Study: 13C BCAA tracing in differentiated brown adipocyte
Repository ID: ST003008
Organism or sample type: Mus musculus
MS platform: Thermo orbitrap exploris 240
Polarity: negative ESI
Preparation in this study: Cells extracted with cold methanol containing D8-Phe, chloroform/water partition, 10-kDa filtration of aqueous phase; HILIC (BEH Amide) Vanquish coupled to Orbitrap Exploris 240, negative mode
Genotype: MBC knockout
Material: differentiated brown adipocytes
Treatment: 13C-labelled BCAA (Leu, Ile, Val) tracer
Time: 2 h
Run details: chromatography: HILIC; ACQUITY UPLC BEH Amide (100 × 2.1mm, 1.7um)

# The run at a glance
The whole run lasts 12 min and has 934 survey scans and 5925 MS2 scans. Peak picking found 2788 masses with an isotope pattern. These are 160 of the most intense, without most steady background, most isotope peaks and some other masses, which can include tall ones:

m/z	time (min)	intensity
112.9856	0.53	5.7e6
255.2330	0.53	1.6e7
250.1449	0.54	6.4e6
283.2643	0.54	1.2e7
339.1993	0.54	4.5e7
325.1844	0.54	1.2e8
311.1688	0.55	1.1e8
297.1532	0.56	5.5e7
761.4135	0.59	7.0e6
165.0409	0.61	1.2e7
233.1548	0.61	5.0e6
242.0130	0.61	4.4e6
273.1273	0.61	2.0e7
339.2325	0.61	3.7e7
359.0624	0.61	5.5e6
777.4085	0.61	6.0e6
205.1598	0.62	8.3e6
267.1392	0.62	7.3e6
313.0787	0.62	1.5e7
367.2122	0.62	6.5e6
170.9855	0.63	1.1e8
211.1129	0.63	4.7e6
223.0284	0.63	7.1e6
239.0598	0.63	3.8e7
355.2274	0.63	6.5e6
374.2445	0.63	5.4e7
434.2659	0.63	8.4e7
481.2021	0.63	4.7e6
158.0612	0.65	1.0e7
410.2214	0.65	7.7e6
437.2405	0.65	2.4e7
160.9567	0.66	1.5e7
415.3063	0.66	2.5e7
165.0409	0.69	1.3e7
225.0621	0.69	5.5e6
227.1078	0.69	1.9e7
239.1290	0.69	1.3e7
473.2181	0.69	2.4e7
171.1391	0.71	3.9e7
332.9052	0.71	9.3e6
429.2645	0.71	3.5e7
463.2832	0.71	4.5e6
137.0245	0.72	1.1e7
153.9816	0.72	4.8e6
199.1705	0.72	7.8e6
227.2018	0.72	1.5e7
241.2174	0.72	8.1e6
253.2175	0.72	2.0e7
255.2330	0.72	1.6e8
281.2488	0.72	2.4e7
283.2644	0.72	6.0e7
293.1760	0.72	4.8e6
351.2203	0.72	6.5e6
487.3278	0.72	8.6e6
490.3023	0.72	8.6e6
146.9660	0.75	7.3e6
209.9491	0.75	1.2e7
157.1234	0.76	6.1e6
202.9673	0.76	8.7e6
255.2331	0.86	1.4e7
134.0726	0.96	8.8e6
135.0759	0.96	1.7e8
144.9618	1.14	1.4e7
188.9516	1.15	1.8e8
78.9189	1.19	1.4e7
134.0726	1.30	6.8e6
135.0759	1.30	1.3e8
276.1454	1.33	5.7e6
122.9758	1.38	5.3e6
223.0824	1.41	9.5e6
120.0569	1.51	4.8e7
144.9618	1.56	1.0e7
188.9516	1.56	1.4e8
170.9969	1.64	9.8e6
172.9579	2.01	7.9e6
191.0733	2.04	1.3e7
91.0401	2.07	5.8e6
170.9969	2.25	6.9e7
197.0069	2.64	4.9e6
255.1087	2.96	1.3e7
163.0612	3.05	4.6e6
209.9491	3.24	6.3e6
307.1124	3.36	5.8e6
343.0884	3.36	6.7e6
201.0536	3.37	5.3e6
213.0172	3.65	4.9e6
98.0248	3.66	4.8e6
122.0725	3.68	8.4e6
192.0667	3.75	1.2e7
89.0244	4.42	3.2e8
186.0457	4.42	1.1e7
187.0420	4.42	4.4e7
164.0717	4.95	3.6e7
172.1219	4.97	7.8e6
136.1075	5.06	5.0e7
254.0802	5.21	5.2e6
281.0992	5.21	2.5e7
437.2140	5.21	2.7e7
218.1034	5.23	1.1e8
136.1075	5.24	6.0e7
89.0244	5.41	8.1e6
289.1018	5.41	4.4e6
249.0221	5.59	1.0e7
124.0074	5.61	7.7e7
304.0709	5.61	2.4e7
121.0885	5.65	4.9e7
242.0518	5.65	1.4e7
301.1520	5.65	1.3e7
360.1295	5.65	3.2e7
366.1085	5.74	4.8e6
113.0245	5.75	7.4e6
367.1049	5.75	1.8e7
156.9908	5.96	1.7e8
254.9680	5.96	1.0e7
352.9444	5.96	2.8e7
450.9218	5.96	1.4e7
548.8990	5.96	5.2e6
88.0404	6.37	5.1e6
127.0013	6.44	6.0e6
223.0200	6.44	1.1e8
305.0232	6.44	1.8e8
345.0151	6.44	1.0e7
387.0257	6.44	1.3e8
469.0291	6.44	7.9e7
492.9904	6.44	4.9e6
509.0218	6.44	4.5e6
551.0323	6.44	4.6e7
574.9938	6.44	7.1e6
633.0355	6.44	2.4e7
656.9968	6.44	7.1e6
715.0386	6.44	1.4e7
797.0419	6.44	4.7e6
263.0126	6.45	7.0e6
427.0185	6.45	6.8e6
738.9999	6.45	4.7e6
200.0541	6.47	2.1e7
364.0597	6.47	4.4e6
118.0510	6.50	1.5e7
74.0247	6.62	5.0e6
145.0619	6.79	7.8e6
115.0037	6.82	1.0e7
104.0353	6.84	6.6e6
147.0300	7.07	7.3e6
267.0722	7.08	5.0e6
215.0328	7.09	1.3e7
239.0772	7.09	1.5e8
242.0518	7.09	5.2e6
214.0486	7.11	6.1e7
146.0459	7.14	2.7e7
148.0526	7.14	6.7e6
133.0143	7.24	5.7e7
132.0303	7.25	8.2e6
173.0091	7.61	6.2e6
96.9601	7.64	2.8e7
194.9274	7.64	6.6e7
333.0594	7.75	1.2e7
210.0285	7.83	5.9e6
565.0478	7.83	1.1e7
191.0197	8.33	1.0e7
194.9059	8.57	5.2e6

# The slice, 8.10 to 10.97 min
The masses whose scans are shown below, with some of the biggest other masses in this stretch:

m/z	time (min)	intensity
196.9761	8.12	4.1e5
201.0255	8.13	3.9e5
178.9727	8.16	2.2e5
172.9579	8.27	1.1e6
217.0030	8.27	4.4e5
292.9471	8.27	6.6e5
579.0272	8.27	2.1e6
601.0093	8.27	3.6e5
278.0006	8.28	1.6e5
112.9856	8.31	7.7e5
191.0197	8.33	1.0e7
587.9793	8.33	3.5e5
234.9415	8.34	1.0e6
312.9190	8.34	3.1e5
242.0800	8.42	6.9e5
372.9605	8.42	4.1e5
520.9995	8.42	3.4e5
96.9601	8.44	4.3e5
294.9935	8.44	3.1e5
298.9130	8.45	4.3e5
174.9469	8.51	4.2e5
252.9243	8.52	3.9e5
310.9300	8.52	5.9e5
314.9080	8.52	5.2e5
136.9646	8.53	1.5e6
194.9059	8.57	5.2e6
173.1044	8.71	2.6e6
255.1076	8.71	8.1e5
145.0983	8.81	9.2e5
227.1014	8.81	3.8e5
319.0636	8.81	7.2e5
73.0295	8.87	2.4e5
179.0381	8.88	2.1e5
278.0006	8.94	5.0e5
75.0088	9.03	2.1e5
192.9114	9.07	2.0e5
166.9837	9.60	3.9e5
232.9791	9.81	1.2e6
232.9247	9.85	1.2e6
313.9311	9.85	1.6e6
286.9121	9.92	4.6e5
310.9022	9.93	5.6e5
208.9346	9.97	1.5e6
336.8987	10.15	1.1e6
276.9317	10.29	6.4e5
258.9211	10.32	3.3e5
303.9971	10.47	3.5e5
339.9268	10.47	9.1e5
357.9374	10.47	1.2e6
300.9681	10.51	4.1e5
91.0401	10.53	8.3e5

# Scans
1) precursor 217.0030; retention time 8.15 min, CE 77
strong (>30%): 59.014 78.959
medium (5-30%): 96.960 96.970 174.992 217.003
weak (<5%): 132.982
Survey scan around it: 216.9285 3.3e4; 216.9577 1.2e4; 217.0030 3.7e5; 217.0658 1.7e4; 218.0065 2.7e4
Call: Neutral losses: C2H2O to 174.992. By mass alone: 59.014 C2H3O2-. Tentative formulas, best first: C4H11O6P2- 0.20.

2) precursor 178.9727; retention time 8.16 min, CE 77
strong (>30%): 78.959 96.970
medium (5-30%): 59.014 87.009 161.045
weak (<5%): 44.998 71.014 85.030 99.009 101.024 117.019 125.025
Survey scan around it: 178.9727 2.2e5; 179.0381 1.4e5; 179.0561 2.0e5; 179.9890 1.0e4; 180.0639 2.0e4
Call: Likely salt cluster ion: C2H5O6PNa-. The spectrum may be mixed.

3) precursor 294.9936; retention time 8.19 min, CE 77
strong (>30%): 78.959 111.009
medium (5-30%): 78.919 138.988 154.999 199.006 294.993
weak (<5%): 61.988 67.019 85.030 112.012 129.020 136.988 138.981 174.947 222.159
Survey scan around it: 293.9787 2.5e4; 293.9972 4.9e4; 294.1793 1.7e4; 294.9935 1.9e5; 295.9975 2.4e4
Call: By mass alone: 111.009 C5H3O3-. Tentative formulas, best first: C12H5ClFN2O4- 0.11.

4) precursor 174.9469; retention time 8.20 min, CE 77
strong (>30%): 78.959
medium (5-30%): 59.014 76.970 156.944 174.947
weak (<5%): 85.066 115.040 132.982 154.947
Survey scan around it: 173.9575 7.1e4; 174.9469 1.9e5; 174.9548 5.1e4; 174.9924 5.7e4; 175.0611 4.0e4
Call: Likely inorganic or metal-containing ion. The spectrum may be mixed.

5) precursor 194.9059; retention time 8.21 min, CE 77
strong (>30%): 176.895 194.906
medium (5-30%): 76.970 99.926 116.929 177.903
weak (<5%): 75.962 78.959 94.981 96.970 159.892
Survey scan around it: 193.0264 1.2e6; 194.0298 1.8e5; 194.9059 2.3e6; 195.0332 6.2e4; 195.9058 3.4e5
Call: Likely inorganic or metal-containing ion.

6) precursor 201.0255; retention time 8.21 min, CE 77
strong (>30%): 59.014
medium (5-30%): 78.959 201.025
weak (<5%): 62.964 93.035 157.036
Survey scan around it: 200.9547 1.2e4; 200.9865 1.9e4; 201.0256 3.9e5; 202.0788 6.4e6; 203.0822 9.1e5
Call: Tentative formulas, best first: C5H13O4S2- 0.09.

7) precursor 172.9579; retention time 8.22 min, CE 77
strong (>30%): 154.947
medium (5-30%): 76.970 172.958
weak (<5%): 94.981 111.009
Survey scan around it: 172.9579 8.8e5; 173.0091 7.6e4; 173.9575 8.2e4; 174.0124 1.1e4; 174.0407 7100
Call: Neutral losses: H2O to 154.947. Tentative formulas, best first: C5H2ClN2OS- 0.28.

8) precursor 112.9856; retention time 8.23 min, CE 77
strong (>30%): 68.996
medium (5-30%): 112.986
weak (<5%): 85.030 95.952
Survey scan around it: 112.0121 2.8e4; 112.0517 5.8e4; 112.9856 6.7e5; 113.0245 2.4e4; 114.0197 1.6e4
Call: [M-H]- of C2HF3O2, probably Trifluoroacetic acid, O=C(O)C(F)(F)F. Likely class: Carboxylic acids and derivatives.
Peak formulas, by exact mass: 68.996 CF3- | 112.986 C2F3O2- (precursor)
Chance of each structure for C2HF3O2 [M-H]-: Trifluoroacetic acid, O=C(O)C(F)(F)F (0.82) | not listed (0.18)

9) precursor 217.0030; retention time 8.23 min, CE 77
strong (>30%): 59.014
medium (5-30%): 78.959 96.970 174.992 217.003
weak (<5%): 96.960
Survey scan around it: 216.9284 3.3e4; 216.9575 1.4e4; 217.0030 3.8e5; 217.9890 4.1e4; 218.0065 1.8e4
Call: Neutral losses: C2H2O to 174.992. By mass alone: 59.014 C2H3O2-. Tentative formulas, best first: C4H11O6P2- 0.31.

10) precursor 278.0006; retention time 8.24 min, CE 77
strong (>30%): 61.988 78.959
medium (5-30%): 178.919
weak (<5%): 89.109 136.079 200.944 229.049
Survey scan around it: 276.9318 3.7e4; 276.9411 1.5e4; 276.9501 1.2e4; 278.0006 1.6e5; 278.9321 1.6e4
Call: Tentative formulas, best first: C8H9ClN3O4S- 0.18; C7H9N3O5PS- 0.15.

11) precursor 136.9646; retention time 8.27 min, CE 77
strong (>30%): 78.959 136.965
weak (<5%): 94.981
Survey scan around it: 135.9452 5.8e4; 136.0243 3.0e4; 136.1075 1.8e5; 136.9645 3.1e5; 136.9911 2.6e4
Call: Ion formula probably C2H2O5P-.
Peak formulas, by exact mass: 78.959 O3P- | 136.965 C2H2O5P- (precursor)
Chance of each structure for C2H3O5P [M-H]-: O=C1COP(=O)(O)O1 (in silico) (0.11) | not listed (0.89)

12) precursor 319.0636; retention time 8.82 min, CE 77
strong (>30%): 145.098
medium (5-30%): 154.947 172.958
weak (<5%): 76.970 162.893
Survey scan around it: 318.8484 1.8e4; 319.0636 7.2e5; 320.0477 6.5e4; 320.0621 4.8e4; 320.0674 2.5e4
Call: Tentative formulas, best first: C10H16N4O4PS- 0.16.

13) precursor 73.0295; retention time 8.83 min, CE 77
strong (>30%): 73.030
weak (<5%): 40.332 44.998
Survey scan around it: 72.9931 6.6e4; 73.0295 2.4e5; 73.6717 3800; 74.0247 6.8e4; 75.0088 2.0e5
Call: The ion is C3H5O2-. This scan alone may not settle the call.
Peak formulas, by exact mass: 44.998 CHO2- | 73.030 C3H5O2- (precursor)
Chance of each structure for C3H6O2 [M-H]-: propionate, CCC(=O)O (0.26) | not listed (0.74)

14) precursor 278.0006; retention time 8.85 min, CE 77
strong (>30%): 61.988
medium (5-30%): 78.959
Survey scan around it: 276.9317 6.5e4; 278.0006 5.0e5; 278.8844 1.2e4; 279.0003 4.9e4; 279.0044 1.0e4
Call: Tentative formulas, best first: C7H9N3O5PS- 0.62.

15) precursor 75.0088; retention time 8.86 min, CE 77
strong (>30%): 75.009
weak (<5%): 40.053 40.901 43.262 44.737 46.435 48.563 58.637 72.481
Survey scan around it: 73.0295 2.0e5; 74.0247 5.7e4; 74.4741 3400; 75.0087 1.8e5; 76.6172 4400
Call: The ion is C2H3O3-. This scan alone may not settle the call.

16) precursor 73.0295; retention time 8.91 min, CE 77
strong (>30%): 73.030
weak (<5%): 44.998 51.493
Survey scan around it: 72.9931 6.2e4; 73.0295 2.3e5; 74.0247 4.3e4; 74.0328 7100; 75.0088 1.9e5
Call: The ion is C3H5O2-. This scan alone may not settle the call.
Peak formulas, by exact mass: 44.998 CHO2- | 73.030 C3H5O2- (precursor)
Chance of each structure: propionate, CCC(=O)O as [M-H]- (0.10) | Hydroxyacetone, CC(=O)CO as [M-H]- (0.05) | Methyl acetate, COC(C)=O as [M-H]- (0.03) | Glycerol, OCC(O)CO as [M-H-H2O]- (0.03) | not listed (0.79)

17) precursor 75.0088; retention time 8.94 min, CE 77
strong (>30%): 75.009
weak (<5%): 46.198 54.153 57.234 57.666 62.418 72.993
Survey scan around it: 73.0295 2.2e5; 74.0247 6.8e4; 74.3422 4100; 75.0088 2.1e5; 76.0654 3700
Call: The ion is C2H3O3-. This scan alone may not settle the call.

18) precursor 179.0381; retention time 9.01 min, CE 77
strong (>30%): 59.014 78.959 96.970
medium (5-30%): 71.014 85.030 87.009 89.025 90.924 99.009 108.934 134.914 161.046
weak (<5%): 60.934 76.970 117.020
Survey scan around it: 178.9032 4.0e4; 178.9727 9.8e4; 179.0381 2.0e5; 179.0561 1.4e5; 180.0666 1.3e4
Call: By mass alone: 89.025 C3H5O3-, 87.009 C3H3O3-, 85.030 C4H5O2-, 71.014 C3H3O2-, 59.014 C2H3O2-. The spectrum may be mixed.

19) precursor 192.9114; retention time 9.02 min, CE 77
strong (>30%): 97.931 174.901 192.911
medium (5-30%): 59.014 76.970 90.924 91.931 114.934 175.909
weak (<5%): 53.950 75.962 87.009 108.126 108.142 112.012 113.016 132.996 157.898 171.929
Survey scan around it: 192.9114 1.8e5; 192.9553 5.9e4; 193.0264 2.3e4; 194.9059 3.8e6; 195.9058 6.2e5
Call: Likely inorganic or metal-containing ion.

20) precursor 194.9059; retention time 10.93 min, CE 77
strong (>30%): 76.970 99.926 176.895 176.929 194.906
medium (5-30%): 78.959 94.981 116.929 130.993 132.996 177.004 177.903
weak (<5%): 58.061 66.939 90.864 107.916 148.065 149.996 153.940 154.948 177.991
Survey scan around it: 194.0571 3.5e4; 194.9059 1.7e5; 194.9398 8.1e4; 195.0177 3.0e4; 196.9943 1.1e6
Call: Likely inorganic or metal-containing ion. The spectrum may be mixed.

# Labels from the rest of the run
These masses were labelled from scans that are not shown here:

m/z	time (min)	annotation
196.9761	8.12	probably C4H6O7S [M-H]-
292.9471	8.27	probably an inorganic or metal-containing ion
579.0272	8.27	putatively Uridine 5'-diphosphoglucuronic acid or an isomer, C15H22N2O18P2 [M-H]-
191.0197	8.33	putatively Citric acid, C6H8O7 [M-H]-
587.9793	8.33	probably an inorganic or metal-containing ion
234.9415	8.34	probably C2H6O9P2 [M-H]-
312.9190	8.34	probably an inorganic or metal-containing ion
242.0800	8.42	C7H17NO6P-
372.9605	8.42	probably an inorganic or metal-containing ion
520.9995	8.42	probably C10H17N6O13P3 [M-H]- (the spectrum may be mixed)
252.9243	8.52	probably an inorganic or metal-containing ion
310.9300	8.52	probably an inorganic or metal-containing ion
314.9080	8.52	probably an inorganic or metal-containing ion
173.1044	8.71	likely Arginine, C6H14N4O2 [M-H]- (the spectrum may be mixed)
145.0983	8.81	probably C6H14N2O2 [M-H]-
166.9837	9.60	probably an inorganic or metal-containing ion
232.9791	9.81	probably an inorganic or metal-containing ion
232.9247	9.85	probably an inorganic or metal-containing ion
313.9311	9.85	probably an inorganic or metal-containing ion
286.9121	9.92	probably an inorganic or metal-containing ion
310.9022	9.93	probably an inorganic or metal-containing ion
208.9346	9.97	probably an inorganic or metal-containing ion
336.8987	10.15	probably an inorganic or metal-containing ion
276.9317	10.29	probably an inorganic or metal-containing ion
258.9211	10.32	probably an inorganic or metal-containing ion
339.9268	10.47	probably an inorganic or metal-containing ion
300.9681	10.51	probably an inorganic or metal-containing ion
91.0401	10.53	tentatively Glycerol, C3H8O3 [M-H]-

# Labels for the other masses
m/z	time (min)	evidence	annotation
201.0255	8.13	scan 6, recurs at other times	unassigned (perhaps background, or a peak's tail)
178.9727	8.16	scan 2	probably a salt cluster ion
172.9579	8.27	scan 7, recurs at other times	unassigned (perhaps background, or a peak's tail)
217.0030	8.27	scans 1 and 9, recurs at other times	unassigned (perhaps background, or a peak's tail)
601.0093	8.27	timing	probably [M+Na-2H]- of the molecule that gives 579.0272 (putatively Uridine 5'-diphosphoglucuronic acid or an isomer)
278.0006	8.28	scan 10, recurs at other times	unassigned (perhaps background, or a peak's tail)
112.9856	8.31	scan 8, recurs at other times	likely Trifluoroacetic acid, C2HF3O2 [M-H]-, usually a lab contaminant (perhaps background, or a peak's tail)
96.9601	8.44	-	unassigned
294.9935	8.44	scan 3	unassigned
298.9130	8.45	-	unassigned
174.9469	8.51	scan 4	probably an inorganic or metal-containing ion
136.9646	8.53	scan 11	tentatively C2H2O5P-
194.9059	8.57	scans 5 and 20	probably an inorganic or metal-containing ion
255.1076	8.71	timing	probably [M-H+CH3COONa]- of the molecule that gives 173.1044 (likely Arginine)
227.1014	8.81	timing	probably [M-H+CH3COONa]- of the molecule that gives 145.0983 (C6H14N2O2)
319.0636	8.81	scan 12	unassigned
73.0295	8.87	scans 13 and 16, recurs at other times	probably C3H5O2- (perhaps background, or a peak's tail)
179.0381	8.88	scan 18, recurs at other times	unassigned (perhaps background, or a peak's tail)
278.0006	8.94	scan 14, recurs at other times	unassigned (perhaps background, or a peak's tail)
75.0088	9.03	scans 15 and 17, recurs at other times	probably C2H3O3- (perhaps background, or a peak's tail)
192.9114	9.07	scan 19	probably an inorganic or metal-containing ion
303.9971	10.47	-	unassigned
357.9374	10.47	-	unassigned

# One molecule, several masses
- At 8.27 min, 2 masses probably come from one molecule, putatively Uridine 5'-diphosphoglucuronic acid or an isomer (C15H22N2O18P2): 579.0272 [M-H]- and 601.0093 [M+Na-2H]-.
- At 8.71 min, 2 masses probably come from one molecule, likely Arginine (C6H14N4O2): 173.1044 [M-H]- and 255.1076 [M-H+CH3COONa]-.
- At 8.81 min, 2 masses probably come from one molecule, C6H14N2O2: 145.0983 [M-H]- and 227.1014 [M-H+CH3COONa]-.